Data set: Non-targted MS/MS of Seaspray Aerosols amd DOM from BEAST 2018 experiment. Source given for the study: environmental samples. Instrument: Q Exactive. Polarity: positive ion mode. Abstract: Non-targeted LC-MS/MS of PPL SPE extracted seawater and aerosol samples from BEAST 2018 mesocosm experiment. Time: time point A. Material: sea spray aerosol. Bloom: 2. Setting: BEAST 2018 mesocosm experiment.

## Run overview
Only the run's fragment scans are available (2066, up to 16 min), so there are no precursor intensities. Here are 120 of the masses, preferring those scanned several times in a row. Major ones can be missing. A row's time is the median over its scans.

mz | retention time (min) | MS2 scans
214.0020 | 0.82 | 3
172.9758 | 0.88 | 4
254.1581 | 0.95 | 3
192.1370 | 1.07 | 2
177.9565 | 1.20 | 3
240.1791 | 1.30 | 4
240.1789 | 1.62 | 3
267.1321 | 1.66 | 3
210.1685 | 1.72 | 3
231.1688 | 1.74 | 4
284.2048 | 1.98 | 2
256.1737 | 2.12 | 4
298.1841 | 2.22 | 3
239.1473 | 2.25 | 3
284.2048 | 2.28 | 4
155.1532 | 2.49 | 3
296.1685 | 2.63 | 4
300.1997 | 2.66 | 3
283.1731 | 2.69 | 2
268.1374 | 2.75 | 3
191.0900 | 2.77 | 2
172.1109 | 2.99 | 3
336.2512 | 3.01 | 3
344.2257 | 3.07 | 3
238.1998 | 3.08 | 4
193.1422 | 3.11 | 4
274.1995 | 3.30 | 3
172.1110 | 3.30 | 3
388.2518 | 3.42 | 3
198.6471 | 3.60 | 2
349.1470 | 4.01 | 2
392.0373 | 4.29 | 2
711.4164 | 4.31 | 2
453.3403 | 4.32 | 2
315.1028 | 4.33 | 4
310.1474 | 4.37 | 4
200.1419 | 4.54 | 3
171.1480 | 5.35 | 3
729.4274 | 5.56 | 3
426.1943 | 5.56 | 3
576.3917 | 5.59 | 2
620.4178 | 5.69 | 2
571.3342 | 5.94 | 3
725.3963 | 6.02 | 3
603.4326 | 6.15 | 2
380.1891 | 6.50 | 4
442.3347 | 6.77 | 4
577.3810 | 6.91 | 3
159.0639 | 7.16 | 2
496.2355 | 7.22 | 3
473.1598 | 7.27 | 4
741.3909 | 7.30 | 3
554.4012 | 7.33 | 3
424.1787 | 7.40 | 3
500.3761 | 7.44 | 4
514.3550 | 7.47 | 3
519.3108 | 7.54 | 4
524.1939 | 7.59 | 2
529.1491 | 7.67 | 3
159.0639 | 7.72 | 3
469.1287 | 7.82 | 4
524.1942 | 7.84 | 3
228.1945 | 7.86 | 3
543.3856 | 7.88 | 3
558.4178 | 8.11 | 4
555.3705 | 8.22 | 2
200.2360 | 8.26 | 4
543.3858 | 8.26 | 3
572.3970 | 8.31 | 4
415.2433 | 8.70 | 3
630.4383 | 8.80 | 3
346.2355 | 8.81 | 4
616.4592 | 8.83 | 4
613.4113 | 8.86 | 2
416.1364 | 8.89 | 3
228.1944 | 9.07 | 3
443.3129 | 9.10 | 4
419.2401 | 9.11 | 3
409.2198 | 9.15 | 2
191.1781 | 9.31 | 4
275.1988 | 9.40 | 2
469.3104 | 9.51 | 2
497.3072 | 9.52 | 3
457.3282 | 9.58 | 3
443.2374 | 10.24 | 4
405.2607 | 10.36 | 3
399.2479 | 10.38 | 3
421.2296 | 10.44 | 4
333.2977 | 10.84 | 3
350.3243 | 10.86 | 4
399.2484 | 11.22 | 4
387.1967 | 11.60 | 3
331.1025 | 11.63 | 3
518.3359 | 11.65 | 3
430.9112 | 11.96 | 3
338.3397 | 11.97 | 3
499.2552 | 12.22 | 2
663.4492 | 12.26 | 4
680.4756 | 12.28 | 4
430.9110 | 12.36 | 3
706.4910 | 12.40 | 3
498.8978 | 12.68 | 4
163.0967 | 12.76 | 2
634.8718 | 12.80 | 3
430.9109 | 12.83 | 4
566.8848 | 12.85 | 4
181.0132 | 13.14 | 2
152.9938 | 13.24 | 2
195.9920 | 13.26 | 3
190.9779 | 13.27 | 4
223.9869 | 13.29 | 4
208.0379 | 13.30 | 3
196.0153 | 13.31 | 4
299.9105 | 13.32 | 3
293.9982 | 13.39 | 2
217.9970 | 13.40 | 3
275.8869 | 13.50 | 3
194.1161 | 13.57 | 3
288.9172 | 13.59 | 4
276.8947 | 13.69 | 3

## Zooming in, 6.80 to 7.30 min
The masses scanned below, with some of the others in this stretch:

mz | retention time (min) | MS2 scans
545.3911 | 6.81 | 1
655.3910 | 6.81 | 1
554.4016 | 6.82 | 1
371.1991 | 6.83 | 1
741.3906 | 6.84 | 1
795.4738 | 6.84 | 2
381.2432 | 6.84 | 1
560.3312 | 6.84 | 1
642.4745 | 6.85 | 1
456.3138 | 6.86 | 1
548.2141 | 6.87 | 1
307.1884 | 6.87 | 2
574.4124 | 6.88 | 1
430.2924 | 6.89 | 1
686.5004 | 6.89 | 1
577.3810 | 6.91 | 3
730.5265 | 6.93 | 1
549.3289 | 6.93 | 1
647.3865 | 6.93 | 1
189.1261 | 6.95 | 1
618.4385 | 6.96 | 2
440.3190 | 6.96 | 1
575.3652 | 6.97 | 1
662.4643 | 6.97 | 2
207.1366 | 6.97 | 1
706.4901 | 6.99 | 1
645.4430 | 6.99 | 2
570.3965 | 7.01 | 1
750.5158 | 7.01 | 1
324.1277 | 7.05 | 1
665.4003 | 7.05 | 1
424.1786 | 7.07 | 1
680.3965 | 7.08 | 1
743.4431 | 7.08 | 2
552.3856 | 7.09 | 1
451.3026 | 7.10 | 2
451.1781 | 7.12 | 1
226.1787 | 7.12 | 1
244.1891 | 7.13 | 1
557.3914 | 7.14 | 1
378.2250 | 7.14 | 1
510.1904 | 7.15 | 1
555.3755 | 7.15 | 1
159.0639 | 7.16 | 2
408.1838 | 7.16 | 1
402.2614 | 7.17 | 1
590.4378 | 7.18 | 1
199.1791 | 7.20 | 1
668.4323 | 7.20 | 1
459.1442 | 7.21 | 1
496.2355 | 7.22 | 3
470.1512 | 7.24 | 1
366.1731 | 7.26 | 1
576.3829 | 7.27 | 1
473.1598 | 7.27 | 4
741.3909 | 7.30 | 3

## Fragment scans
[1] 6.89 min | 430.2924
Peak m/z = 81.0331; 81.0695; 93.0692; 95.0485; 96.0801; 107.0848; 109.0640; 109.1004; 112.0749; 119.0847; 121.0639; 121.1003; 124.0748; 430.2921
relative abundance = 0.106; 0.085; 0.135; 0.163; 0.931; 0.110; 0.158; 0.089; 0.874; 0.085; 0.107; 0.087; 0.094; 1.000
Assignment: The ion is C26H40NO4+.
Peaks: 81.0331: C5H5O+ | 81.0695: C6H9+ | 93.0692: C7H9+ | 95.0485: C6H7O+ | 96.0801: C6H10N+ | 107.0848: C8H11+ | 109.0640: C7H9O+ | 109.1004: C8H13+ | 112.0749: C6H10NO+ | 119.0847: C9H11+ | 121.0639: C8H9O+ | 121.1003: C9H13+ | 124.0748: C7H10NO+ | 430.2921: C26H40NO4+ precursor

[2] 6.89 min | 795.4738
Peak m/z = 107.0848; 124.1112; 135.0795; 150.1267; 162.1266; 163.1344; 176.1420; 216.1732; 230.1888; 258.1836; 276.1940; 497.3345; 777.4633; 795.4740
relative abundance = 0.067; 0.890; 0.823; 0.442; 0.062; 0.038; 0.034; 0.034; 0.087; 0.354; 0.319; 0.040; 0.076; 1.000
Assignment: Fragments with one fitting formula: 162.1266 C11H16N+, 150.1267 C10H16N+, 135.0795 C9H11O+, 124.1112 C8H14N+, 107.0848 C8H11+.

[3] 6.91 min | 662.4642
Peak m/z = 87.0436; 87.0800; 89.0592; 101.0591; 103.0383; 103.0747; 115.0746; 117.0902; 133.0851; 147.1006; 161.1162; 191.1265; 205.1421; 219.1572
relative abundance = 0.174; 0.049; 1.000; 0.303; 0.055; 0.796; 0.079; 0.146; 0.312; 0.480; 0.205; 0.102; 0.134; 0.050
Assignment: C31H68NO13+; most likely C31H64O13 as [M+NH4]+. No structure assigned. Likely class: Organooxygen compounds.
Peaks: 87.0436: C4H7O2+ | 87.0800: C5H11O+ | 89.0592: C4H9O2+ | 101.0591: C5H9O2+ | 103.0383: C4H7O3+ | 103.0747: C5H11O2+ | 115.0746: C6H11O2+ | 117.0902: C6H13O2+ | 133.0851: C6H13O3+ | 147.1006: C7H15O3+ | 161.1162: C8H17O3+ | 191.1265: C9H19O4+ | 205.1421: C10H21O4+ | 219.1572: C11H23O4+

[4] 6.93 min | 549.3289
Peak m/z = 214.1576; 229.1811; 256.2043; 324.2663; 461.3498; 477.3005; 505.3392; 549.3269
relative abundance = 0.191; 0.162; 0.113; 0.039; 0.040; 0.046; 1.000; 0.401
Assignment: Tentative formulas, best first: C33H45N2O5+ 0.69. Top candidate: [M+H]+ of C33H44N2O5. Under C33H45N2O5+: fragments: 505.3392 C32H45N2O3+, 256.2043 C18H26N+, 214.1576 C15H20N+. Mass differences fit CO2 to 505.3392.

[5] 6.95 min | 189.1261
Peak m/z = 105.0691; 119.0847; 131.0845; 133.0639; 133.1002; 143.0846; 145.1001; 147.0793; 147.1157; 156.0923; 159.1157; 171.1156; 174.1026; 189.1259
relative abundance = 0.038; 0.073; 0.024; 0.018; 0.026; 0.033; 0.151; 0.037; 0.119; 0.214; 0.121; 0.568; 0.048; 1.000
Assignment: The ion is C13H17O+.
Peaks: 105.0691: C8H9+ (loss of C5H8O) | 119.0847: C9H11+ (loss of C4H6O) | 131.0845: C10H11+ (loss of C3H6O) | 133.1002: C10H13+ (loss of C3H4O) | 143.0846: C11H11+ (loss of C2H6O) | 145.1001: C11H13+ (loss of C2H4O) | 147.0793: C10H11O+ (loss of C3H6) | 147.1157: C11H15+ (loss of C2H2O) | 156.0923: C12H12+• | 159.1157: C12H15+ (loss of CH2O) | 171.1156: C13H15+ (loss of H2O) | 189.1259: C13H17O+ precursor

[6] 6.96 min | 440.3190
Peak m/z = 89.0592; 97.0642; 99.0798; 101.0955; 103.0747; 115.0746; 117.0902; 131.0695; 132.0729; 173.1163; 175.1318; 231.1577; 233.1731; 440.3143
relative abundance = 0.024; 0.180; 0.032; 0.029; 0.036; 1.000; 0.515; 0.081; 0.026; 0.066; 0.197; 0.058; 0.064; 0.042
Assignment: C21H46NO8+; most likely C21H42O8 as [M+NH4]+. No structure assigned. Likely class: Organooxygen compounds.
Chance of each structure for C21H42O8 [M+NH4]+: CC(O)COC(C)COC(C)COC(C)COC(C)COC(C)COCC1CO1 (in silico), p=0.13 | none of these, p=0.87
Peaks: 97.0642: C6H9O+ | 115.0746: C6H11O2+ | 117.0902: C6H13O2+ | 131.0695: C6H11O3+ | 173.1163: C9H17O3+ | 175.1318: C9H19O3+ | 231.1577: C12H23O4+ | 233.1731: C12H25O4+ | 440.3143: C21H46NO8+ precursor

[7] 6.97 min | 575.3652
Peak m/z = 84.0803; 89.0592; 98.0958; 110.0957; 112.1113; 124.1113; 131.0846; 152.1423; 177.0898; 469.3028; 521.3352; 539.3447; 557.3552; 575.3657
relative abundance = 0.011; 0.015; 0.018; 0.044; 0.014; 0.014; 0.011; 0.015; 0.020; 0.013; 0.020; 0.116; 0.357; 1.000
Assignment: Best ion formula, uncertain: C32H51N2O7+.
Peaks: 98.0958: C6H12N+ | 110.0957: C7H12N+ | 112.1113: C7H14N+ | 152.1423: C10H18N+ | 177.0898: C11H13O2+ | 521.3352: C32H45N2O4+ (loss of 3 H2O) | 539.3447: C32H47N2O5+ (loss of 2 H2O) | 557.3552: C32H49N2O6+ (loss of H2O) | 575.3657: C32H51N2O7+ precursor

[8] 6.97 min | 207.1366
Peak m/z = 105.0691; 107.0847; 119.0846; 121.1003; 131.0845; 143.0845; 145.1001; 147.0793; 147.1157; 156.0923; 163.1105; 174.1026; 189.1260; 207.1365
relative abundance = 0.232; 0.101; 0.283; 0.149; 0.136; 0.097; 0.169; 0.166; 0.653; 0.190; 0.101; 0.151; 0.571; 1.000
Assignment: The ion is C13H19O2+.
Peaks: 105.0691: C8H9+ | 107.0847: C8H11+ | 119.0846: C9H11+ (loss of C4H8O2) | 121.1003: C9H13+ (loss of C4H6O2) | 131.0845: C10H11+ (loss of C3H8O2) | 143.0845: C11H11+ | 145.1001: C11H13+ (loss of C2H6O2) | 147.0793: C10H11O+ (loss of C3H8O) | 147.1157: C11H15+ (loss of C2H4O2) | 156.0923: C12H12+• | 163.1105: C11H15O+ (loss of C2H4O) | 174.1026: C12H14O+• | 189.1260: C13H17O+ (loss of H2O) | 207.1365: C13H19O2+ precursor

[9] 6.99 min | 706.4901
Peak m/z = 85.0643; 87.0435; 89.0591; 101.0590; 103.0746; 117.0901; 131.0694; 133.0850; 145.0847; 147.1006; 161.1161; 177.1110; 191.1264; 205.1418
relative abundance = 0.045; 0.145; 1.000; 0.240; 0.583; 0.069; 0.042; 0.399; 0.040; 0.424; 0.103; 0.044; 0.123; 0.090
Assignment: Best ion formula, uncertain: C33H72NO14+.
Peaks: 85.0643: C5H9O+ | 87.0435: C4H7O2+ | 89.0591: C4H9O2+ | 101.0590: C5H9O2+ | 103.0746: C5H11O2+ | 117.0901: C6H13O2+ | 131.0694: C6H11O3+ | 133.0850: C6H13O3+ | 145.0847: C7H13O3+ | 147.1006: C7H15O3+ | 161.1161: C8H17O3+ | 177.1110: C8H17O4+ | 191.1264: C9H19O4+ | 205.1418: C10H21O4+

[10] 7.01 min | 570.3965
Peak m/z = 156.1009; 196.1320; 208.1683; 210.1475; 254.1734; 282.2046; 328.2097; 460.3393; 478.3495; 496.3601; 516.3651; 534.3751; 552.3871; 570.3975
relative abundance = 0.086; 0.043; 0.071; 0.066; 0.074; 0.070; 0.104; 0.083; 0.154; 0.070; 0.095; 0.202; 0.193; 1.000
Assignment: C31H56NO8+; most likely C31H55NO8 as [M+H]+. No structure assigned.
Peaks: 156.1009: C8H14NO2+ | 196.1320: C11H18NO2+ | 208.1683: C13H22NO+ | 210.1475: C12H20NO2+ | 254.1734: C14H24NO3+ | 282.2046: C16H28NO3+ | 328.2097: C17H30NO5+ | 460.3393: C28H46NO4+ | 478.3495: C28H48NO5+ (loss of C3H8O3) | 496.3601: C28H50NO6+ (loss of C3H6O2) | 516.3651: C31H50NO5+ (loss of 3 H2O) | 534.3751: C31H52NO6+ (loss of 2 H2O) | 552.3871: C31H54NO7+ (loss of H2O) | 570.3975: C31H56NO8+ precursor

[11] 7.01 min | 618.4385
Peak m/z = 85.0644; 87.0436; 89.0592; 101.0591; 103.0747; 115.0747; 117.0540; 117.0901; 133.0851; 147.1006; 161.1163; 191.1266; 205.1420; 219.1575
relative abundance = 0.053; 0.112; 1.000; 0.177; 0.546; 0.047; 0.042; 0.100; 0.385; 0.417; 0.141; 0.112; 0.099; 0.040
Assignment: C29H64NO12+; most likely C29H60O12 as [M+NH4]+. No structure assigned. Likely class: Organooxygen compounds.
Peaks: 85.0644: C5H9O+ | 87.0436: C4H7O2+ | 89.0592: C4H9O2+ | 101.0591: C5H9O2+ | 103.0747: C5H11O2+ | 115.0747: C6H11O2+ | 117.0540: C5H9O3+ | 117.0901: C6H13O2+ | 133.0851: C6H13O3+ | 147.1006: C7H15O3+ | 161.1163: C8H17O3+ | 191.1266: C9H19O4+ | 205.1420: C10H21O4+

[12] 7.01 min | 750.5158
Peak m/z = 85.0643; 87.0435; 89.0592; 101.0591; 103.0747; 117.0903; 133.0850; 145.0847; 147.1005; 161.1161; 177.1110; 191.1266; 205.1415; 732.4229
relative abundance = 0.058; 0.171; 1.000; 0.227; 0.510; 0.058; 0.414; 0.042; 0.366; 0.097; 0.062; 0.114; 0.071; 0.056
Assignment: Fragments with one fitting formula: 161.1161 C8H17O3+, 147.1005 C7H15O3+, 133.0850 C6H13O3+, 117.0903 C6H13O2+, 103.0747 C5H11O2+, 101.0591 C5H9O2+, 89.0592 C4H9O2+, 87.0435 C4H7O2+, 85.0643 C5H9O+. Commonly read as 133.0850 (polyethylene glycol unit), 89.0592 (polyethylene glycol unit), though other structures fit.

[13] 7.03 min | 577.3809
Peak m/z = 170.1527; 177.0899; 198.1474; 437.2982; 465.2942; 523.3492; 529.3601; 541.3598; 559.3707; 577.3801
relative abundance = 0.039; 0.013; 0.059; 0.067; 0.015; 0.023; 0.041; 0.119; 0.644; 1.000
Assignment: Best ion formula, uncertain: C32H53N2O7+.
Peaks: 170.1527: C10H20NO+ | 198.1474: C11H20NO2+ | 437.2982: C24H41N2O5+ | 529.3601: C31H49N2O5+ (loss of CH4O2) | 541.3598: C32H49N2O5+ (loss of 2 H2O) | 559.3707: C32H51N2O6+ (loss of H2O) | 577.3801: C32H53N2O7+ precursor

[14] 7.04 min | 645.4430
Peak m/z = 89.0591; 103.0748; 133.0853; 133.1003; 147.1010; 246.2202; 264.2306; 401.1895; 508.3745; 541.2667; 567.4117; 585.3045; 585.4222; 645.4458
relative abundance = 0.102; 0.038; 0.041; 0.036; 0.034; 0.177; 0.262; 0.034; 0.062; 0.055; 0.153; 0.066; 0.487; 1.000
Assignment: The ion is C37H61N2O7+.
Peaks: 103.0748: C5H11O2+ | 133.1003: C10H13+ | 147.1010: C7H15O3+ | 246.2202: C17H28N+ | 264.2306: C17H30NO+ | 508.3745: C33H50NO3+ | 567.4117: C35H55N2O4+ (loss of C2H6O3) | 585.4222: C35H57N2O5+ (loss of C2H4O2) | 645.4458: C37H61N2O7+ precursor

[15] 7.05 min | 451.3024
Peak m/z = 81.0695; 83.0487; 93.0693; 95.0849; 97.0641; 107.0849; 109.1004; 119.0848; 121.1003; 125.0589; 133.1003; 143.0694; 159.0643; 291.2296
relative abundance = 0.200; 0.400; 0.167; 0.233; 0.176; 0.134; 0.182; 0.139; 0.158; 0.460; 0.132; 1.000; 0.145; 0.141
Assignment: The ion is C26H43O6+.
Peaks: 81.0695: C6H9+ | 83.0487: C5H7O+ | 93.0693: C7H9+ | 95.0849: C7H11+ | 97.0641: C6H9O+ | 107.0849: C8H11+ | 109.1004: C8H13+ | 119.0848: C9H11+ | 121.1003: C9H13+ | 125.0589: C7H9O2+ | 133.1003: C10H13+ | 143.0694: C7H11O3+ | 159.0643: C7H11O4+ | 291.2296: C19H31O2+

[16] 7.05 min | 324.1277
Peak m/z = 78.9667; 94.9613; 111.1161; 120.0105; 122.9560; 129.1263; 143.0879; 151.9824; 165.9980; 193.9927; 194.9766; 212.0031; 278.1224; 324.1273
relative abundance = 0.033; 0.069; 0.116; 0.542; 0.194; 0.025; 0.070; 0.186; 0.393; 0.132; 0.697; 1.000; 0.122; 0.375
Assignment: C13H26NO4S2+; most likely C13H25NO4S2 as [M+H]+. No structure assigned. Likely class: Carboxylic acids and derivatives.
Chance of each structure for C13H25NO4S2 [M+H]+: CCCCCCCCOC(=O)CSSCC(N)C(=O)O (in silico), p=0.14 | CCCCC(CC)COC(=O)CSSCC(N)C(=O)O (in silico), p=0.05 | none of these, p=0.81
Peaks: 94.9613: CH3OS2+ | 111.1161: C8H15+ | 120.0105: C3H6NO2S+ | 122.9560: C2H3O2S2+ | 143.0879: C8H15S+ | 151.9824: C3H6NO2S2+ | 165.9980: C4H8NO2S2+ | 193.9927: C5H8NO3S2+ | 194.9766: C5H7O4S2+ | 212.0031: C5H10NO4S2+ | 278.1224: C12H24NO2S2+ (loss of CH2O2) | 324.1273: C13H26NO4S2+ precursor

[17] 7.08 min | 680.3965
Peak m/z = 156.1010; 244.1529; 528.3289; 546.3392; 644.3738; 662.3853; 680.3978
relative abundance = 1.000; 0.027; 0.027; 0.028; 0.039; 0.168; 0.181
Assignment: Best ion formula, uncertain: C36H58NO11+.
Peaks: 156.1010: C8H14NO2+ | 662.3853: C36H56NO10+ (loss of H2O) | 680.3978: C36H58NO11+ precursor

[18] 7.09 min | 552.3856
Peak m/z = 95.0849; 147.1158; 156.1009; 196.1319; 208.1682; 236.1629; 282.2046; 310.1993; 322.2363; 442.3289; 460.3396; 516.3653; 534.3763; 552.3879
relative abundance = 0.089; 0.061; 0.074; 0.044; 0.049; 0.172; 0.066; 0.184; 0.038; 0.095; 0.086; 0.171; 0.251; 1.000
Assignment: The ion is C31H54NO7+.
Peaks: 95.0849: C7H11+ | 147.1158: C11H15+ | 156.1009: C8H14NO2+ | 196.1319: C11H18NO2+ | 208.1682: C13H22NO+ | 236.1629: C14H22NO2+ | 282.2046: C16H28NO3+ | 310.1993: C17H28NO4+ | 322.2363: C19H32NO3+ | 442.3289: C28H44NO3+ | 460.3396: C28H46NO4+ (loss of C3H8O3) | 516.3653: C31H50NO5+ (loss of 2 H2O) | 534.3763: C31H52NO6+ (loss of H2O) | 552.3879: C31H54NO7+ precursor

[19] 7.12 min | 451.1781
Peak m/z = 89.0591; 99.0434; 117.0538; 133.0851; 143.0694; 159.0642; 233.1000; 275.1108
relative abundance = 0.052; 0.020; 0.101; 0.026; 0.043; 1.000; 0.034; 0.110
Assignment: The ion is C19H31O12+. Likely class: Carboxylic acids and derivatives.
Peaks: 89.0591: C4H9O2+ | 117.0538: C5H9O3+ | 143.0694: C7H11O3+ | 159.0642: C7H11O4+ | 275.1108: C12H19O7+

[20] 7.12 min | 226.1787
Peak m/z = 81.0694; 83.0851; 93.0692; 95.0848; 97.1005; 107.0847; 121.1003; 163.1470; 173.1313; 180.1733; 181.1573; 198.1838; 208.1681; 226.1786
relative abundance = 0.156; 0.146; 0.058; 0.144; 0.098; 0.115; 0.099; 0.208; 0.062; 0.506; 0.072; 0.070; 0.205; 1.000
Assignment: Level 3: related to the [M+H-H2O]+ ion of Brassylic acid, O=C(O)CCCCCCCCCCCC(=O)O, with +HN -O (-0.9840 Da). Ion formula C13H24NO2+. Treat the relationship as a lead only.
Peaks: 81.0694: C6H9+ | 83.0851: C6H11+ | 93.0692: C7H9+ | 95.0848: C7H11+ | 97.1005: C7H13+ | 107.0847: C8H11+ | 121.1003: C9H13+ | 163.1470: C12H19+ (loss of CH5NO2) | 173.1313: C13H17+ (loss of 2 H2O + NH3) | 180.1733: C12H22N+ (loss of CH2O2) | 181.1573: C12H21O+ (loss of CH3NO) | 208.1681: C13H22NO+ (loss of H2O) | 226.1786: C13H24NO2+ precursor

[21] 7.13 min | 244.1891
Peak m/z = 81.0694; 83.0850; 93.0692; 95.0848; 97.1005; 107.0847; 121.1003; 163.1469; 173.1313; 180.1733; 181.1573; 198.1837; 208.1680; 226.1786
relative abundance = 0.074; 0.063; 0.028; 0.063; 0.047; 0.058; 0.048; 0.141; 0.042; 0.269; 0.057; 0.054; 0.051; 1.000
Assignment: C13H26NO3+; most likely C13H25NO3 as [M+H]+. No structure assigned. Likely class: Fatty Acyls.
Chance of each structure for C13H25NO3 [M+H]+: 13-amino-13-oxotridecanoic acid, NC(=O)CCCCCCCCCCCC(=O)O (in silico), p=0.21 | none of these, p=0.79
Peaks: 81.0694: C6H9+ | 83.0850: C6H11+ | 95.0848: C7H11+ | 97.1005: C7H13+ | 107.0847: C8H11+ | 121.1003: C9H13+ | 163.1469: C12H19+ | 173.1313: C13H17+ | 180.1733: C12H22N+ (loss of CH2O2 + H2O) | 181.1573: C12H21O+ (loss of CH5NO2) | 198.1837: C12H24NO+ (loss of CH2O2) | 208.1680: C13H22NO+ (loss of 2 H2O) | 226.1786: C13H24NO2+ (loss of H2O)

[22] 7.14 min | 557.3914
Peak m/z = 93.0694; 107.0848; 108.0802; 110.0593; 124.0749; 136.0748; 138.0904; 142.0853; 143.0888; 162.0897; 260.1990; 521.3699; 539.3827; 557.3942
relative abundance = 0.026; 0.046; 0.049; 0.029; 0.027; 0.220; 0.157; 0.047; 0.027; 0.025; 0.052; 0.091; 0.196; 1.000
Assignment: The ion is C33H53N2O5+.
Peaks: 93.0694: C7H9+ | 107.0848: C8H11+ | 108.0802: C7H10N+ | 110.0593: C6H8NO+ | 124.0749: C7H10NO+ | 136.0748: C8H10NO+ | 138.0904: C8H12NO+ | 142.0853: C7H12NO2+ | 162.0897: C10H12NO+ | 260.1990: C17H26NO+ | 521.3699: C33H49N2O3+ (loss of 2 H2O) | 557.3942: C33H53N2O5+ precursor

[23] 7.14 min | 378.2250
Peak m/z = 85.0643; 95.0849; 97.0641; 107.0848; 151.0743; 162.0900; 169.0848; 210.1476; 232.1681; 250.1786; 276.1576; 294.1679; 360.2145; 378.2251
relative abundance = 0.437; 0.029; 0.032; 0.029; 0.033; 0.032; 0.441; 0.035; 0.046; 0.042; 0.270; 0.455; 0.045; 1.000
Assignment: The ion is C21H32NO5+.
Peaks: 85.0643: C5H9O+ | 95.0849: C7H11+ | 97.0641: C6H9O+ | 107.0848: C8H11+ | 151.0743: C9H11O2+ | 162.0900: C10H12NO+ | 169.0848: C9H13O3+ | 210.1476: C12H20NO2+ | 232.1681: C15H22NO+ | 250.1786: C15H24NO2+ | 276.1576: C16H22NO3+ | 294.1679: C16H24NO4+ (loss of C5H8O) | 360.2145: C21H30NO4+ (loss of H2O) | 378.2251: C21H32NO5+ precursor

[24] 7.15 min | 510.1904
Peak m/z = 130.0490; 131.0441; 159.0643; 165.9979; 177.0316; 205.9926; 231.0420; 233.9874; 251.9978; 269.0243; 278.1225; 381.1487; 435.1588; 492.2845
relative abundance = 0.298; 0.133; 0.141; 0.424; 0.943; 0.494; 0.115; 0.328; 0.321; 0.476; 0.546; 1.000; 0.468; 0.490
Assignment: C20H36N3O8S2+; most likely C20H35N3O8S2 as [M+H]+. No structure assigned.
Peaks: 130.0490: C5H8NO3+ | 131.0441: C4H7N2O3+ | 159.0643: C7H11O4+ | 233.9874: C7H8NO4S2+ | 251.9978: C7H10NO5S2+ | 381.1487: C15H29N2O5S2+ | 435.1588: C18H31N2O6S2+ (loss of C2H5NO2)

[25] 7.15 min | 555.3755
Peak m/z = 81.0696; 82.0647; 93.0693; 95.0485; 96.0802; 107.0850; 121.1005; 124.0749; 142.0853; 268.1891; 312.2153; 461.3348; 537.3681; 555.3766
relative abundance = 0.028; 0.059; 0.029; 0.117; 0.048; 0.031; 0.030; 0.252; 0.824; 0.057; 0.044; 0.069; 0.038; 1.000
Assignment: Best ion formula, uncertain: C33H51N2O5+.
Peaks: 82.0647: C5H8N+ | 95.0485: C6H7O+ | 96.0802: C6H10N+ | 124.0749: C7H10NO+ | 142.0853: C7H12NO2+ | 268.1891: C15H26NO3+ | 312.2153: C17H30NO4+ | 461.3348: C27H45N2O4+ (loss of C6H6O) | 555.3766: C33H51N2O5+ precursor

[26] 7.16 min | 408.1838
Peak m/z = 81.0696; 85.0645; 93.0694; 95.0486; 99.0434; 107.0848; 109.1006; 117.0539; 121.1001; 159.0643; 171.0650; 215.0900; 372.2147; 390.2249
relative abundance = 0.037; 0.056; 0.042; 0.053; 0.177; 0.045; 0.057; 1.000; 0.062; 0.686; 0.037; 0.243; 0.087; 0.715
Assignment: C17H30NO10+; most likely C17H26O10 as [M+NH4]+. No structure assigned.
Peaks: 85.0645: C5H9O+ | 93.0694: C7H9+ | 95.0486: C6H7O+ | 99.0434: C5H7O2+ | 107.0848: C8H11+ | 109.1006: C8H13+ | 117.0539: C5H9O3+ | 121.1001: C9H13+ | 159.0643: C7H11O4+ | 215.0900: C10H15O5+

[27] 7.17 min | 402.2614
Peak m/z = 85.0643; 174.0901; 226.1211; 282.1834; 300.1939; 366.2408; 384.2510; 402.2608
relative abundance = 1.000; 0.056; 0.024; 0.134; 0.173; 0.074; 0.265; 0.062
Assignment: C24H36NO4+; most likely C24H35NO4 as [M+H]+. No structure assigned.
Peaks: 85.0643: C5H9O+ | 174.0901: C11H12NO+ | 282.1834: C19H24NO+ | 300.1939: C19H26NO2+ | 366.2408: C24H32NO2+ (loss of 2 H2O) | 384.2510: C24H34NO3+ (loss of H2O) | 402.2608: C24H36NO4+ precursor

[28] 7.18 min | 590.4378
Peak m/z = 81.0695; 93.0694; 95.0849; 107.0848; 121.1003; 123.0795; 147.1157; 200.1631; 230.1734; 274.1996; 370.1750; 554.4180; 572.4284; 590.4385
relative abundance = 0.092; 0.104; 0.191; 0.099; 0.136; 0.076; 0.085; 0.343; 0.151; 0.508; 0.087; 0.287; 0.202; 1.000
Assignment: The ion is C35H60NO6+.
Peaks: 81.0695: C6H9+ | 93.0694: C7H9+ | 95.0849: C7H11+ | 107.0848: C8H11+ | 121.1003: C9H13+ | 123.0795: C8H11O+ | 147.1157: C11H15+ | 200.1631: C11H22NO2+ | 230.1734: C12H24NO3+ | 274.1996: C14H28NO4+ | 554.4180: C35H56NO4+ (loss of 2 H2O) | 572.4284: C35H58NO5+ (loss of H2O) | 590.4385: C35H60NO6+ precursor

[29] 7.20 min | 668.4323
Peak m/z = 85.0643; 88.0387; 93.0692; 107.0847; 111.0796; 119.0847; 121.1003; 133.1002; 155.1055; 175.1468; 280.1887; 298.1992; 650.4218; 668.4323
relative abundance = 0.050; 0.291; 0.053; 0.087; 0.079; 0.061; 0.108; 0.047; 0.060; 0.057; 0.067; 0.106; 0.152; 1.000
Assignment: The ion is C36H62NO10+.
Peaks: 85.0643: C5H9O+ | 88.0387: C3H6NO2+ | 93.0692: C7H9+ | 107.0847: C8H11+ | 111.0796: C7H11O+ | 119.0847: C9H11+ | 121.1003: C9H13+ | 133.1002: C10H13+ | 155.1055: C9H15O2+ | 175.1468: C13H19+ | 280.1887: C16H26NO3+ | 298.1992: C16H28NO4+ | 650.4218: C36H60NO9+ (loss of H2O) | 668.4323: C36H62NO10+ precursor

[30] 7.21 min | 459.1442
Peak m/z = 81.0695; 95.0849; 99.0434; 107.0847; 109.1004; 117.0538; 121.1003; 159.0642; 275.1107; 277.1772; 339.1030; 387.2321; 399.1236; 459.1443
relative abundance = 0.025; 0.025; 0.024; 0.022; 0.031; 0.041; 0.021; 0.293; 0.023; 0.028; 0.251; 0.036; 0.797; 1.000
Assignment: C18H28NaO12+; most likely C18H28O12 as [M+Na]+. No structure assigned.
Peaks: 117.0538: C5H9O3+ | 159.0642: C7H11O4+ | 339.1030: C14H20NaO8+ | 399.1236: C16H24NaO10+ (loss of C2H4O2) | 459.1443: C18H28NaO12+ precursor

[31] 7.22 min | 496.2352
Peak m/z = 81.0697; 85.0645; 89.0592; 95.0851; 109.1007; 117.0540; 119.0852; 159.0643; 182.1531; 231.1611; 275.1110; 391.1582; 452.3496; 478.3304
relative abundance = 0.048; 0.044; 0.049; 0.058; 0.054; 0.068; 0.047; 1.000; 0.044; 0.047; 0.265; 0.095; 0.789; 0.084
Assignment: C21H38NO12+; most likely C21H34O12 as [M+NH4]+. No structure assigned.
Peaks: 81.0697: C6H9+ | 85.0645: C5H9O+ | 89.0592: C4H9O2+ | 95.0851: C7H11+ | 109.1007: C8H13+ | 117.0540: C5H9O3+ | 119.0852: C9H11+ | 159.0643: C7H11O4+ | 182.1531: C11H20NO+ | 275.1110: C12H19O7+ | 391.1582: C17H27O10+

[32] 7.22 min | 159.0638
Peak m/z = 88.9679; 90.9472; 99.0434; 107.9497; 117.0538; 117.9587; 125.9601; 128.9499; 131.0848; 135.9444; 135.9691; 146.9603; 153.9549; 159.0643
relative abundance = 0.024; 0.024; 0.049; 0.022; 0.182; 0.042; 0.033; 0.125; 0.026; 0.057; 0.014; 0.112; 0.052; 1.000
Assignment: Reads as inorganic or metal-containing ion. This scan alone may not settle the call.

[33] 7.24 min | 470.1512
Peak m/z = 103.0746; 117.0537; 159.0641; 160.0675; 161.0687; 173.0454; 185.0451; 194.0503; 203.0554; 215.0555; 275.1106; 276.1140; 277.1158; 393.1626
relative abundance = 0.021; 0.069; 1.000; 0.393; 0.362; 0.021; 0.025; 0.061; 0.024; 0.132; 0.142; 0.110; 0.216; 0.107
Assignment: Fragments with one fitting formula: 159.0641 C7H11O4+, 117.0537 C5H9O3+.

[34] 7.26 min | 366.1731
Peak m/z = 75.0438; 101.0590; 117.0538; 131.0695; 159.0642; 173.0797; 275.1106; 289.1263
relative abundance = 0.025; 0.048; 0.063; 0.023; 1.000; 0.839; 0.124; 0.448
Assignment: C15H28NO9+; most likely C15H24O9 as [M+NH4]+. No structure assigned.
Peaks: 101.0590: C5H9O2+ | 117.0538: C5H9O3+ | 159.0642: C7H11O4+ | 173.0797: C8H13O4+ | 275.1106: C12H19O7+ (loss of C3H9NO2) | 289.1263: C13H21O7+ (loss of C2H7NO2)

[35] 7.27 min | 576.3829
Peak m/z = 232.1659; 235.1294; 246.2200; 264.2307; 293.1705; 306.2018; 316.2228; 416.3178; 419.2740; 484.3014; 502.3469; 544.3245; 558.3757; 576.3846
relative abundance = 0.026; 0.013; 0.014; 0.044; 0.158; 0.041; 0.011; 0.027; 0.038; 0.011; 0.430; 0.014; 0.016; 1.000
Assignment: C31H55NNaO7+; most likely C31H55NO7 as [M+Na]+. No structure assigned.
Peaks: 232.1659: C13H23NNaO+ | 264.2307: C17H30NO+ | 293.1705: C15H26NaO4+ | 306.2018: C16H29NNaO3+ | 419.2740: C23H40NaO5+ | 502.3469: C28H49NNaO5+ (loss of C3H6O2) | 576.3846: C31H55NNaO7+ precursor

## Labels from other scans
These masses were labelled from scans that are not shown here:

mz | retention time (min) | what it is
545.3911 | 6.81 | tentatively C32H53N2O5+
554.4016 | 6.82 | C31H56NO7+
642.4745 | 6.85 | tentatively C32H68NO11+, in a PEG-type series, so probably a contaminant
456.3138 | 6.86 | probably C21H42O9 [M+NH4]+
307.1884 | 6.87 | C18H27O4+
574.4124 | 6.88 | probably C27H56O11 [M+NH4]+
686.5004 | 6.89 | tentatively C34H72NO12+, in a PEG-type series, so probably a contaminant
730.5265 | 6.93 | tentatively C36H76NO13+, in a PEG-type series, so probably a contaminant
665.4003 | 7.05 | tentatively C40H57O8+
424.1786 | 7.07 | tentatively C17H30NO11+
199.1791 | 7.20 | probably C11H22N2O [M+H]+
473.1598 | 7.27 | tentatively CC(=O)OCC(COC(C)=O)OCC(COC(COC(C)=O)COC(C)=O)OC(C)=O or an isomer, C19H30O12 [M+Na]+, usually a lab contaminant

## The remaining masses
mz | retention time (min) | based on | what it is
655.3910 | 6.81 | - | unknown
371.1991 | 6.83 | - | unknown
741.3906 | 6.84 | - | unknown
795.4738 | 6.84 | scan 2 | unknown
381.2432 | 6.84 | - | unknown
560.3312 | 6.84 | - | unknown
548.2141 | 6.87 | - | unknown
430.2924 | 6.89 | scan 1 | C26H40NO4+
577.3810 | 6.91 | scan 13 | tentatively C32H53N2O7+
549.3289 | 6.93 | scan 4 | unknown
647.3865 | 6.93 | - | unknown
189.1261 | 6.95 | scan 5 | C13H17O+
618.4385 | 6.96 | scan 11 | probably C29H60O12 [M+NH4]+
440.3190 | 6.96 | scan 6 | probably C21H42O8 [M+NH4]+
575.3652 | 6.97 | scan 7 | tentatively C32H51N2O7+
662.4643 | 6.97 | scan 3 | probably C31H64O13 [M+NH4]+
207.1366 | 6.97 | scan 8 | C13H19O2+
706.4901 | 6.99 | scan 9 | tentatively C33H72NO14+
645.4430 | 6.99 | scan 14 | C37H61N2O7+
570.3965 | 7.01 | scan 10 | probably C31H55NO8 [M+H]+
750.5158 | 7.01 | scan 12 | unknown
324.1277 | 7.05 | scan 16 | probably C13H25NO4S2 [M+H]+
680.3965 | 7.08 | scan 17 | tentatively C36H58NO11+
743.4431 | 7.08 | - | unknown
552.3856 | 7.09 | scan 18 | C31H54NO7+
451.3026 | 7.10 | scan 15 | C26H43O6+
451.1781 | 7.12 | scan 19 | C19H31O12+
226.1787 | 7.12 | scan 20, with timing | probably [M+H-H2O]+ of the molecule that gives 244.1891 (C13H25NO3)
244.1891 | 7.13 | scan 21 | probably C13H25NO3 [M+H]+
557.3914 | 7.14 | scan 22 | C33H53N2O5+
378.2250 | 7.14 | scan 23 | C21H32NO5+
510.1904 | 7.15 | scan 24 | probably C20H35N3O8S2 [M+H]+
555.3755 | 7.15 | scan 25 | tentatively C33H51N2O5+
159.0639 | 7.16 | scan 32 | probably an inorganic or metal-containing ion
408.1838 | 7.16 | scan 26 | probably C17H26O10 [M+NH4]+
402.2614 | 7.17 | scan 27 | probably C24H35NO4 [M+H]+
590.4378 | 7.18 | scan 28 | C35H60NO6+
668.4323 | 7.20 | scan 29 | C36H62NO10+
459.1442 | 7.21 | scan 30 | probably C18H28O12 [M+Na]+
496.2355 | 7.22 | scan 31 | probably C21H34O12 [M+NH4]+
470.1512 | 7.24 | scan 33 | unknown
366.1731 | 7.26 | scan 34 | probably C15H24O9 [M+NH4]+
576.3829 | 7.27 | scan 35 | probably C31H55NO7 [M+Na]+
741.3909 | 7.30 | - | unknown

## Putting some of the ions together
- At 7.13 min, 2 masses probably come from one molecule, C13H25NO3: 244.1891 [M+H]+ and 226.1787 [M+H-H2O]+.